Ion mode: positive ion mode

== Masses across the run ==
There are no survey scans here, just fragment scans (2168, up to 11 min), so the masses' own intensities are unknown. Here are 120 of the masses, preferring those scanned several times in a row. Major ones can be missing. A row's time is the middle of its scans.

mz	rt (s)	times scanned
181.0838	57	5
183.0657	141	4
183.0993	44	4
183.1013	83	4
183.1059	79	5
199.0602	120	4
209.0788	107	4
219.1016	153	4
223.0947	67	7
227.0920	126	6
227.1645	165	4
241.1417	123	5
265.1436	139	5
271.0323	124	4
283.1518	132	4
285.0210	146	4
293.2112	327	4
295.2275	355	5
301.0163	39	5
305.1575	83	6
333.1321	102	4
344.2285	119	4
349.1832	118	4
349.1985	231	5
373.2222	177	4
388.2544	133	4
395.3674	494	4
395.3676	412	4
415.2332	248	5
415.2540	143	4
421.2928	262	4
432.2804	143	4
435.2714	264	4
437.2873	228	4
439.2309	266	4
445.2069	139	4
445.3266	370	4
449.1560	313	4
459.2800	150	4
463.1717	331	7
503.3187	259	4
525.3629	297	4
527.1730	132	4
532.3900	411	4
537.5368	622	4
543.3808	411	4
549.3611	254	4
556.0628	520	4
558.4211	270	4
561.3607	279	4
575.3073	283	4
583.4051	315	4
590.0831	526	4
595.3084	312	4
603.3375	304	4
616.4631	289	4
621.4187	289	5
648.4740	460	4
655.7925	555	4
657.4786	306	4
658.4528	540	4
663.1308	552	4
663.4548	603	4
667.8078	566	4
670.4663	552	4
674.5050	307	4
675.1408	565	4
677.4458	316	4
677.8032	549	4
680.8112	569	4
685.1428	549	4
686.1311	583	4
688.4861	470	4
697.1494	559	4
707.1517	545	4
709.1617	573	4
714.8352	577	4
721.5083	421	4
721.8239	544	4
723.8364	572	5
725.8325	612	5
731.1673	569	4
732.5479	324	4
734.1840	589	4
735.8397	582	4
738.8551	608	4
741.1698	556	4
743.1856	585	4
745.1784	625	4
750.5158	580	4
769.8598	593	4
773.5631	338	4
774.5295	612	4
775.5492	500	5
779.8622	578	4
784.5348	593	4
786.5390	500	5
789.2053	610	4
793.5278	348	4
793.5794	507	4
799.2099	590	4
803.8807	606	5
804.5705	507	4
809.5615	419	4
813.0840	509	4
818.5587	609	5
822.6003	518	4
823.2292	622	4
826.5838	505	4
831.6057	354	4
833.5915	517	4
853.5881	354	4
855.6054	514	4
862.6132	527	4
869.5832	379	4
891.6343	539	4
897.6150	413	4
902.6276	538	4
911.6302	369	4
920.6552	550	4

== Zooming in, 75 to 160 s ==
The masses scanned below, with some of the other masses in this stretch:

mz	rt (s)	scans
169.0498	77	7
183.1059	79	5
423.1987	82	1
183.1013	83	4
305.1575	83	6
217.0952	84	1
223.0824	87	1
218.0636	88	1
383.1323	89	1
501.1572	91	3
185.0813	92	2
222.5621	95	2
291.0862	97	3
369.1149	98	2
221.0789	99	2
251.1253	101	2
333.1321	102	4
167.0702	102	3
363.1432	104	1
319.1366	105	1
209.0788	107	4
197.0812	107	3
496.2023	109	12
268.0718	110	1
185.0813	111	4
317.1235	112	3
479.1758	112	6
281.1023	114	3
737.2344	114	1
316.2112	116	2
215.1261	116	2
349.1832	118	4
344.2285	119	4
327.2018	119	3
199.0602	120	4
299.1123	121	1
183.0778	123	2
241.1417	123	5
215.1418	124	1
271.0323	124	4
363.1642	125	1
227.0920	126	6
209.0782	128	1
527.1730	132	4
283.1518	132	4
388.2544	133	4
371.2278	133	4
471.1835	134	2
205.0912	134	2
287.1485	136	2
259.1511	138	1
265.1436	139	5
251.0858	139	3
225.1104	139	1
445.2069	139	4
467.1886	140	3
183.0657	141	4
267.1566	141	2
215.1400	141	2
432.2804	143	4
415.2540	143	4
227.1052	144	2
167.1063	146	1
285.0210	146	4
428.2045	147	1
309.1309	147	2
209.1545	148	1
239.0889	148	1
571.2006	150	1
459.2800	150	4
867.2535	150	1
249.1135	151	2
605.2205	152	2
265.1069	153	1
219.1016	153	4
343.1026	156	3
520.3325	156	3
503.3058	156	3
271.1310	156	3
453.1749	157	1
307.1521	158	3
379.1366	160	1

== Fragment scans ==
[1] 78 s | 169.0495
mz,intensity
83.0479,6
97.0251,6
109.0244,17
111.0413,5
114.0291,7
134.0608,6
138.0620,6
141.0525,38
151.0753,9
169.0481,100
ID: Best ion formula, uncertain: C8H9O4+.

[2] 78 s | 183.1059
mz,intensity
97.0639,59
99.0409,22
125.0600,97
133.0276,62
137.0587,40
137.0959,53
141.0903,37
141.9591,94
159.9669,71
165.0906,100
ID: Not annotated.

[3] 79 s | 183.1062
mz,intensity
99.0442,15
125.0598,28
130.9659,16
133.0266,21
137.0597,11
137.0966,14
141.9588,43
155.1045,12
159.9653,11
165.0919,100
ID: No confident match or formula.

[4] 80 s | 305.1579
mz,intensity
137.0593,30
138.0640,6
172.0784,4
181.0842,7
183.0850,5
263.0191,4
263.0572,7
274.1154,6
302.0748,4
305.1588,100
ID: Precursor loses CH5N to 274.1154.

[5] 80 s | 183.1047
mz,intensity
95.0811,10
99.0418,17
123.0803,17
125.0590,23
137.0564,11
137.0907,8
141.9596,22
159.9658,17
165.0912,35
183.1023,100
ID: Unassigned.

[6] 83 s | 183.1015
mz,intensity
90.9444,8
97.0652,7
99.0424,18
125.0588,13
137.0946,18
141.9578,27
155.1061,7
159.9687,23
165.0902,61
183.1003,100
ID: The ion is C10H15O3+.

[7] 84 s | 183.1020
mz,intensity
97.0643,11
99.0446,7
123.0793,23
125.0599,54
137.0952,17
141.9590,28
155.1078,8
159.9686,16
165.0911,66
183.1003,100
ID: The ion is C10H15O3+. A better scan would help confirm this. Confidence 0.97.
Peak formulas, by exact mass: 97.0643 = C6H9O+ (C4H6O2 lost); 99.0446 = C5H7O2+ (C5H8O lost); 123.0793 = C8H11O+ (C2H4O2 lost); 125.0599 = C7H9O2+ (C3H6O lost); 137.0952 = C9H13O+ (CH2O2 lost); 165.0911 = C10H13O2+ (H2O lost); 183.1003 = C10H15O3+ (precursor)
Possible structures for C10H14O3 [M+H]+ (probability): 2-(2-oxopropyl)-3-propan-2-yl-2H-furan-5-one, CC(=O)CC1OC(=O)C=C1C(C)C 0.12; Salinilactone A, CCCCC(=O)C12CC1COC2=O 0.05; 3-acetyl-5-ethyl-4,5-dimethylfuran-2-one, CCC1(C)OC(=O)C(C(C)=O)=C1C 0.04; none of these 0.79

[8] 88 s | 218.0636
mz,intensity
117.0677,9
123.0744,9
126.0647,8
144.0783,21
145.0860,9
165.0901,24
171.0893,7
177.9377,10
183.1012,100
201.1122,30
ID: No confident match or formula.

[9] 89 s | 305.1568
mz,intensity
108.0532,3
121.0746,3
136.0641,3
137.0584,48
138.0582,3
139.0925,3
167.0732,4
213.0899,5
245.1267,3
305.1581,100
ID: Best ion formula, uncertain: C12H26NaO7+. This ion alone may not settle the call.

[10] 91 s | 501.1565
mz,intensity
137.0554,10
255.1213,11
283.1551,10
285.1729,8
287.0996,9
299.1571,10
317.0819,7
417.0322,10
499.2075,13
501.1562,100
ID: Best ion formula, uncertain: C20H30NaO13+. A better scan would help confirm this.

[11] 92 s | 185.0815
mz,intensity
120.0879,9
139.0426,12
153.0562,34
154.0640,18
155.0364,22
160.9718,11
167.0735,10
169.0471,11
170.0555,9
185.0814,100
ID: Precursor loses CH4O to 153.0562.

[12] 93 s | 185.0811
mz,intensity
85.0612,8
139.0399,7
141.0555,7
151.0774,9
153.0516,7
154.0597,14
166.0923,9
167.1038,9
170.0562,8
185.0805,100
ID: Best ion formula, uncertain: C9H13O4+.

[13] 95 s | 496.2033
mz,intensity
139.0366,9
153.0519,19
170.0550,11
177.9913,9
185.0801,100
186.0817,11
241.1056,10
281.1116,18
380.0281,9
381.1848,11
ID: Best ion formula, uncertain: C20H34NO13+. Confidence 0.61.
Peak formulas, by exact mass: 185.0801 = C9H13O4+; 241.1056 = C12H17O5+

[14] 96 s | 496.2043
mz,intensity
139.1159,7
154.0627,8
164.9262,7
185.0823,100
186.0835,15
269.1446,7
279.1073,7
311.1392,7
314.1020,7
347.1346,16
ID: The ion is C20H34NO13+. A better scan would help confirm this. Confidence 0.94.
Peak formulas, by exact mass: 185.0823 = C12H11NO+•; 279.1073 = C11H19O8+; 347.1346 = C15H23O9+

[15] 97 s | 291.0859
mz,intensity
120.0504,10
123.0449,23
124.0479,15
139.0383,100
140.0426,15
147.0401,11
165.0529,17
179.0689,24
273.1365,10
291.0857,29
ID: The ion is C15H15O6+.

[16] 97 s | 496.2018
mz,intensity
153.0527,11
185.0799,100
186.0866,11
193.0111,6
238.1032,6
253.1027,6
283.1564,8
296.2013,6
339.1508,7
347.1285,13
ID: [M+NH4]+ of C20H30O13; a weak lead is Kelampayoside A, COc1cc(OC2OC(COC3OCC(O)(CO)C3O)C(O)C(O)C2O)cc(OC)c1OC or something close to it. Confidence 0.58.
Peak formulas, by exact mass: 185.0799 = C9H13O4+

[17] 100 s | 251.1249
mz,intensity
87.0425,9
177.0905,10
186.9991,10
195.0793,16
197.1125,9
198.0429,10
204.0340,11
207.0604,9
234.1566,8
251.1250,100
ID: Best ion formula, uncertain: C12H20NaO4+. A better scan would help confirm this.

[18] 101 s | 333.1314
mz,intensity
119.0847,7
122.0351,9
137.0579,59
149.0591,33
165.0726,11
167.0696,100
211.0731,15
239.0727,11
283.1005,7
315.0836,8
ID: Best ion formula, uncertain: C16H22NaO6+. Confidence 0.59.
Peak formulas, by exact mass: 119.0847 = C9H11+; 137.0579 = C6H10NaO2+; 149.0591 = C9H9O2+; 167.0696 = C9H11O3+; 211.0731 = C12H12NaO2+

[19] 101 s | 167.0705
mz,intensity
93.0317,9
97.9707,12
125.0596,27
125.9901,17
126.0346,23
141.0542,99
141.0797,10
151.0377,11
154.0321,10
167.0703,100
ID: Likely formula C9H10O3 ([M+H]+, ion C9H11O3+). Confidence 0.76.
Peak formulas, by exact mass: 125.0596 = C7H9O2+ (C2H2O lost); 141.0542 = C7H9O3+ (C2H2 lost); 167.0703 = C9H11O3+ (precursor)
Possible structures for C9H10O3 [M+H]+ (probability): COc1ccc(C(C)=O)cc1O 0.05; 2-Methoxyphenyl acetate, COc1ccccc1OC(C)=O 0.05; 7-methyl-3,4,4a,5-tetrahydrocyclopenta[c]pyran-1,6-dione, CC1=C2C(=O)OCCC2CC1=O 0.05; none of these 0.85

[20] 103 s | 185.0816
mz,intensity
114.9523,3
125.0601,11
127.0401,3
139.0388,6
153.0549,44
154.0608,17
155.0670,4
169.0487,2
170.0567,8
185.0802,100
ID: Likely 3,4,5-Trimethoxyphenol, COc1cc(O)cc(OC)c1OC or a close isomer (C9H12O4, [M+H]+). Confidence 0.71. Class: Phenols. A better scan would help confirm this.
Peak formulas, by exact mass: 125.0601 = C7H9O2+ (C2H4O2 lost); 139.0388 = C7H7O3+ (C2H6O lost); 153.0549 = C8H9O3+ (CH4O lost); 169.0487 = C8H9O4+ (CH4 lost); 170.0567 = C8H10O4+•; 185.0802 = C9H13O4+ (precursor)
Possible structures for C9H12O4 [M+H]+ (probability): 3,4,5-Trimethoxyphenol, COc1cc(O)cc(OC)c1OC 0.28; 2,4,5-trimethoxyphenol, COc1cc(OC)c(OC)cc1O 0.12; 2,3,5-trimethoxyphenol, COc1cc(O)c(OC)c(OC)c1 0.03; 2,4,6-Trimethoxyphenol, COc1cc(OC)c(O)c(OC)c1 0.03; none of these 0.54

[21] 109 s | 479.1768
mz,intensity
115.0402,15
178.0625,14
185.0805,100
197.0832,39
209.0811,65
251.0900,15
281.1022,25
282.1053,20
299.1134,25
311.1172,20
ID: This mass peaks at the same time as that of scan 16, and the two masses fit one molecule, C20H30O13, as [M+NH4]+ there and [M+H]+ here. Likely Kelampayoside A, COc1cc(OC2OC(COC3OCC(O)(CO)C3O)C(O)C(O)C2O)cc(OC)c1OC or a close isomer (C20H30O13, [M+H]+). Confidence 0.86.
Peak formulas, by exact mass: 178.0625 = C10H10O3+•; 185.0805 = C9H13O4+; 209.0811 = C11H13O4+; 251.0900 = C13H15O5+; 281.1022 = C14H17O6+; 299.1134 = C14H19O7+
Possible structures for C20H30O13 [M+H]+ (probability): Kelampayoside A, COc1cc(OC2OC(COC3OCC(O)(CO)C3O)C(O)C(O)C2O)cc(OC)c1OC 0.23; COc1cc(OC2OC(COC3OCC(O)C(O)C3O)C(O)C(O)C2O)cc(OC)c1OC 0.03; none of these 0.74

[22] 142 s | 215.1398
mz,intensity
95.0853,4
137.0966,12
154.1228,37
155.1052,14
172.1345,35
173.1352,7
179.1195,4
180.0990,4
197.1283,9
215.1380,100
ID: The ion is C10H19N2O3+. A better scan would help confirm this.

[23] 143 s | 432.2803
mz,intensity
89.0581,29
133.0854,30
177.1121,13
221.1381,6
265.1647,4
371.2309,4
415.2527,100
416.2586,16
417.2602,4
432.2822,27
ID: Likely Nonaethylene glycol, OCCOCCOCCOCCOCCOCCOCCOCCOCCO (C18H38O10, [M+NH4]+). Confidence 0.87. Class: Organooxygen compounds.
Peak formulas, by exact mass: 133.0854 = C6H13O3+ (*CCOCCOCCO); 177.1121 = C8H17O4+ (*CCOCCOCCOCCO); 221.1381 = C10H21O5+ (*CCOCCOCCOCCOCCO); 415.2527 = C18H39O10+ (NH3 lost); 432.2822 = C18H42NO10+ (precursor)
Possible structures for C18H38O10 [M+NH4]+ (probability): Nonaethylene glycol, OCCOCCOCCOCCOCCOCCOCCOCCOCCO 0.87; none of these 0.13

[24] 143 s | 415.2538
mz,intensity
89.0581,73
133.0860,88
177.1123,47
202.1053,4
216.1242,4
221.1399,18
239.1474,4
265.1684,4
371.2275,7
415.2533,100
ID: Elutes with scan 23, and the two masses fit one molecule, C18H38O10, as [M+NH4]+ there and [M+H]+ here. Neutral formula C18H38O10 ([M+H]+); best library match Nonaethylene glycol, SMILES OCCOCCOCCOCCOCCOCCOCCOCCOCCO.
Peak formulas, by exact mass: 133.0860 = C6H13O3+ (*CCOCCOCCO); 177.1123 = C8H17O4+ (*CCOCCOCCOCCO); 371.2275 = C16H35O9+ (C2H4O lost); 415.2533 = C18H39O10+ (precursor)

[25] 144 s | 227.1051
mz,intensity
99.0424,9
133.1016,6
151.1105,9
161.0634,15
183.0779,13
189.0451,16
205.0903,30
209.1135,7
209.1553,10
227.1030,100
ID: Small ions: 133.1016 C10H13+.

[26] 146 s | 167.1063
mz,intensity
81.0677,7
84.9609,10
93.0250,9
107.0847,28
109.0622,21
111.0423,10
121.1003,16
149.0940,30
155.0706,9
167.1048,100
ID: Precursor loses CH2O2 to 121.1003, C2H4O2 to 107.0847. Small ions: 121.1003 C9H13+, 107.0847 C8H11+.

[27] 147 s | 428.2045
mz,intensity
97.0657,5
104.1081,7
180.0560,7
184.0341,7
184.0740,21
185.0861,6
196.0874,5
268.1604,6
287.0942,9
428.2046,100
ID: Best ion formula, uncertain: C17H35NO9P+. A better scan would help confirm this.

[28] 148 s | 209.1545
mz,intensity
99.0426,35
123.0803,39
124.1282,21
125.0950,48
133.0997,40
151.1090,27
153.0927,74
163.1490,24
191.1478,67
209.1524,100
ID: The ion is C13H21O2+. A better scan would help confirm this.

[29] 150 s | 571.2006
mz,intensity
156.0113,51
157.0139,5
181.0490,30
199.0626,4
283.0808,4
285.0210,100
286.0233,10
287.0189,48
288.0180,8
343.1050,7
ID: The ion is C26H35O14+. A better scan would help confirm this.

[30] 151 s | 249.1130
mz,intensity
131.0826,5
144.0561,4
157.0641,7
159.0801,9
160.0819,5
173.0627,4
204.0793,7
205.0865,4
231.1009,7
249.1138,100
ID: Precursor loses H2O to 231.1009.

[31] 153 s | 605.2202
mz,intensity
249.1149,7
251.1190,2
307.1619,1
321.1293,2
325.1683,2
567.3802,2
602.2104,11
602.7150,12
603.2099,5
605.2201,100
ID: The ion is C28H38NaO13+. A better scan would help confirm this.

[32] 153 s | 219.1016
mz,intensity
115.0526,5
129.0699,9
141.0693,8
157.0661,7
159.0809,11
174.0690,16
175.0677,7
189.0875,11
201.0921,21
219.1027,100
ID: The ion is C13H15O3+.

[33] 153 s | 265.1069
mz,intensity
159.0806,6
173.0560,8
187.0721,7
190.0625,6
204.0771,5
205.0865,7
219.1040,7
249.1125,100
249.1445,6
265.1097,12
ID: Best ion formula, uncertain: C14H17O5+. A better scan would help confirm this.

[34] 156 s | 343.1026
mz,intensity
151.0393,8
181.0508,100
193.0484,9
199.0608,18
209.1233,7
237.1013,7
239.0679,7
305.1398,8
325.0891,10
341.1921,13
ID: Best ion formula, uncertain: C15H19O9+.

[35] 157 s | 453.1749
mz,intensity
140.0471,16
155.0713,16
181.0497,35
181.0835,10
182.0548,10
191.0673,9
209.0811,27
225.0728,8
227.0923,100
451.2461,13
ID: Best ion formula, uncertain: C22H29O10+. A better scan would help confirm this.

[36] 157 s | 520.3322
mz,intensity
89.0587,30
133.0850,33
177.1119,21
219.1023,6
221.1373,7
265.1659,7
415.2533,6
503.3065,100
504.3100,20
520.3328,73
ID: Likely undecaethylene glycol, OCCOCCOCCOCCOCCOCCOCCOCCOCCOCCOCCO (C22H46O12, [M+NH4]+). Confidence 0.86. Class: Organooxygen compounds.
Peak formulas, by exact mass: 89.0587 = C4H9O2+ (*CCOCCO); 133.0850 = C6H13O3+ (*CCOCCOCCO); 177.1119 = C8H17O4+ (*CCOCCOCCOCCO); 221.1373 = C10H21O5+ (*CCOCCOCCOCCOCCO); 415.2533 = C18H39O10+ (*OCCOCCOCCOCCOCCOCCOCCOCCOCCO); 503.3065 = C22H47O12+ (NH3 lost); 520.3328 = C22H50NO12+ (precursor)
Possible structures for C22H46O12 [M+NH4]+ (probability): undecaethylene glycol, OCCOCCOCCOCCOCCOCCOCCOCCOCCOCCOCCO 0.86; none of these 0.14

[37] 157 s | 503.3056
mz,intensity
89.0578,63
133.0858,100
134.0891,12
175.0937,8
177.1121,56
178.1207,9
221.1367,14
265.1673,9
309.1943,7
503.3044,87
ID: Appears at about the same time as scan 36, and together they fit one molecule, C22H46O12, as [M+NH4]+ there and [M+H]+ here. Likely undecaethylene glycol, OCCOCCOCCOCCOCCOCCOCCOCCOCCOCCOCCO (C22H46O12, [M+H]+). Confidence 0.78. Class: Organooxygen compounds. A better scan would help confirm this.
Peak formulas, by exact mass: 133.0858 = C6H13O3+ (*CCOCCOCCO); 177.1121 = C8H17O4+ (*CCOCCOCCOCCO); 503.3044 = C22H47O12+ (precursor)
Possible structures for C22H46O12 [M+H]+ (probability): undecaethylene glycol, OCCOCCOCCOCCOCCOCCOCCOCCOCCOCCOCCO 0.78; none of these 0.22

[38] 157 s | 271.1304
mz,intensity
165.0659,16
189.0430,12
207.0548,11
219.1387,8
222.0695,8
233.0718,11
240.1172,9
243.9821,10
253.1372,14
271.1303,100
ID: Best ion formula, uncertain: C15H20NaO3+. A better scan would help confirm this.

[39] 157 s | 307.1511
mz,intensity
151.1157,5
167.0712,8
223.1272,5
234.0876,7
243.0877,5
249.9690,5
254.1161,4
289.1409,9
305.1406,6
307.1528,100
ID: Best ion formula, uncertain: C15H24NaO5+.

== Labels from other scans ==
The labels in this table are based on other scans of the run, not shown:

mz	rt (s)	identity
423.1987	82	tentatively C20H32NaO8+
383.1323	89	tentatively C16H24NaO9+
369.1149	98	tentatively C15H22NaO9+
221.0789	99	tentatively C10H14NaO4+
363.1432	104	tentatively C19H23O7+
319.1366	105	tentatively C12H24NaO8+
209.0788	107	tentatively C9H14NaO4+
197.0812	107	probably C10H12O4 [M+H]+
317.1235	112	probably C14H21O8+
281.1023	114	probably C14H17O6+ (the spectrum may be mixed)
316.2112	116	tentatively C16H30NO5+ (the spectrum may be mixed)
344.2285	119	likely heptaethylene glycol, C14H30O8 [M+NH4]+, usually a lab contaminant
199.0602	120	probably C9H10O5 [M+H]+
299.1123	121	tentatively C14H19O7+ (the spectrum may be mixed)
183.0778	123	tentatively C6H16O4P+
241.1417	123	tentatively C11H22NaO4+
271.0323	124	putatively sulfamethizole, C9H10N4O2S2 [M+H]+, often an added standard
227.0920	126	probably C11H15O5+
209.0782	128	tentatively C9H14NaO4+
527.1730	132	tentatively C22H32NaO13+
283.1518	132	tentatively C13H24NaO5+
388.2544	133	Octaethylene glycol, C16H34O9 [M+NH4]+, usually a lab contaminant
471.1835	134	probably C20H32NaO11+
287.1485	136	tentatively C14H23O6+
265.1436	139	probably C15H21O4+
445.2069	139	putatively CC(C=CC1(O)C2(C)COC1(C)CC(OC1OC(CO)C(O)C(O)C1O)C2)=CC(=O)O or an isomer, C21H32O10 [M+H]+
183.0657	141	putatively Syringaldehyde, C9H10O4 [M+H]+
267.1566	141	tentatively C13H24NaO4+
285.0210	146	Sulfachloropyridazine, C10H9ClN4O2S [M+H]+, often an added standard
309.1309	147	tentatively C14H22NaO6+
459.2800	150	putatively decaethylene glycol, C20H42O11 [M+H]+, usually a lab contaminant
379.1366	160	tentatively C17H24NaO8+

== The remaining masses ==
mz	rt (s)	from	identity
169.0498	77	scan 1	tentatively C8H9O4+
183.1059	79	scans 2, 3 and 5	unlabelled
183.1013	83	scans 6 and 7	probably C10H15O3+
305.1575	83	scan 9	tentatively C12H26NaO7+
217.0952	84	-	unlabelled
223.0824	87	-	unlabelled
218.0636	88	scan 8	unlabelled
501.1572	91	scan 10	tentatively C20H30NaO13+
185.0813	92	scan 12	tentatively C9H13O4+
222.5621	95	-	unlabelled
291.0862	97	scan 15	probably C15H15O6+
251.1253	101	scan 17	tentatively C12H20NaO4+
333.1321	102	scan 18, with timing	tentatively C16H22NaO6+, though it may just be [2M+H]+ of the molecule that gives 167.0702 (C9H10O3)
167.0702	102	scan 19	probably C9H10O3 [M+H]+
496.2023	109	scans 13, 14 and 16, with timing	probably [M+NH4]+ of the molecule that gives 479.1758 (likely Kelampayoside A or an isomer)
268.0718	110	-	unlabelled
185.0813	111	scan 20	likely 3,4,5-Trimethoxyphenol or an isomer, C9H12O4 [M+H]+
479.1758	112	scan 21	likely Kelampayoside A or an isomer, C20H30O13 [M+H]+
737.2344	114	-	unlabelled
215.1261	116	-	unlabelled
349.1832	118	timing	probably [M+Na]+ of the molecule that gives 344.2285 (likely heptaethylene glycol), usually a lab contaminant
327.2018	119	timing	probably [M+H]+ of the molecule that gives 344.2285 (likely heptaethylene glycol), usually a lab contaminant
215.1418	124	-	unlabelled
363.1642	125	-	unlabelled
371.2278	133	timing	probably [M+H]+ of the molecule that gives 388.2544 (Octaethylene glycol), usually a lab contaminant
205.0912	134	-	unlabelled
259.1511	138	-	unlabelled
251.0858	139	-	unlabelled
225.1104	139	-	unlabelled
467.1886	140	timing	probably [M+Na]+ of the molecule that gives 445.2069 (C21H32O10)
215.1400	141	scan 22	probably C10H19N2O3+
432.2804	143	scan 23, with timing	probably [M+NH4]+ of the molecule that gives 415.2540 (putatively Nonaethylene glycol), usually a lab contaminant
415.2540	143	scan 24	putatively Nonaethylene glycol, C18H38O10 [M+H]+, usually a lab contaminant
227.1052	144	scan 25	unlabelled
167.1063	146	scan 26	unlabelled
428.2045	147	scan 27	tentatively C17H35NO9P+
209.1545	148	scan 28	probably C13H21O2+
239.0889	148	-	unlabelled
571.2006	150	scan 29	probably C26H35O14+
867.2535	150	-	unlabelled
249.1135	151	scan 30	unlabelled
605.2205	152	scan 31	probably C28H38NaO13+
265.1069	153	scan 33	tentatively C14H17O5+
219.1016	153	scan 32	probably C13H15O3+
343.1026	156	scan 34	tentatively C15H19O9+
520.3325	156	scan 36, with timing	probably [M+NH4]+ of the molecule that gives 503.3058 (likely undecaethylene glycol), usually a lab contaminant
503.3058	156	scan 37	likely undecaethylene glycol, C22H46O12 [M+H]+, usually a lab contaminant
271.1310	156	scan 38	tentatively C15H20NaO3+
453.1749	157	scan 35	tentatively C22H29O10+
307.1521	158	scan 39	tentatively C15H24NaO5+

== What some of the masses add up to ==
- At 112 s, 2 masses probably come from one molecule, likely Kelampayoside A or an isomer (C20H30O13): 479.1758 [M+H]+ and 496.2023 [M+NH4]+.
- At 119 s, 3 masses probably come from one molecule, likely heptaethylene glycol (C14H30O8), usually a lab contaminant: 344.2285 [M+NH4]+, 327.2018 [M+H]+ and 349.1832 [M+Na]+.
- At 133 s, 2 masses probably come from one molecule, Octaethylene glycol (C16H34O9), usually a lab contaminant: 388.2544 [M+NH4]+ and 371.2278 [M+H]+.
- At 139 s, 2 masses probably come from one molecule, putatively CC(C=CC1(O)C2(C)COC1(C)CC(OC1OC(CO)C(O)C(O)C1O)C2)=CC(=O)O or an isomer (C21H32O10): 445.2069 [M+H]+ and 467.1886 [M+Na]+.
- At 143 s, 2 masses probably come from one molecule, putatively Nonaethylene glycol (C18H38O10), usually a lab contaminant: 415.2540 [M+H]+ and 432.2804 [M+NH4]+.
- At 156 s, 2 masses probably come from one molecule, likely undecaethylene glycol (C22H46O12), usually a lab contaminant: 503.3058 [M+H]+ and 520.3325 [M+NH4]+.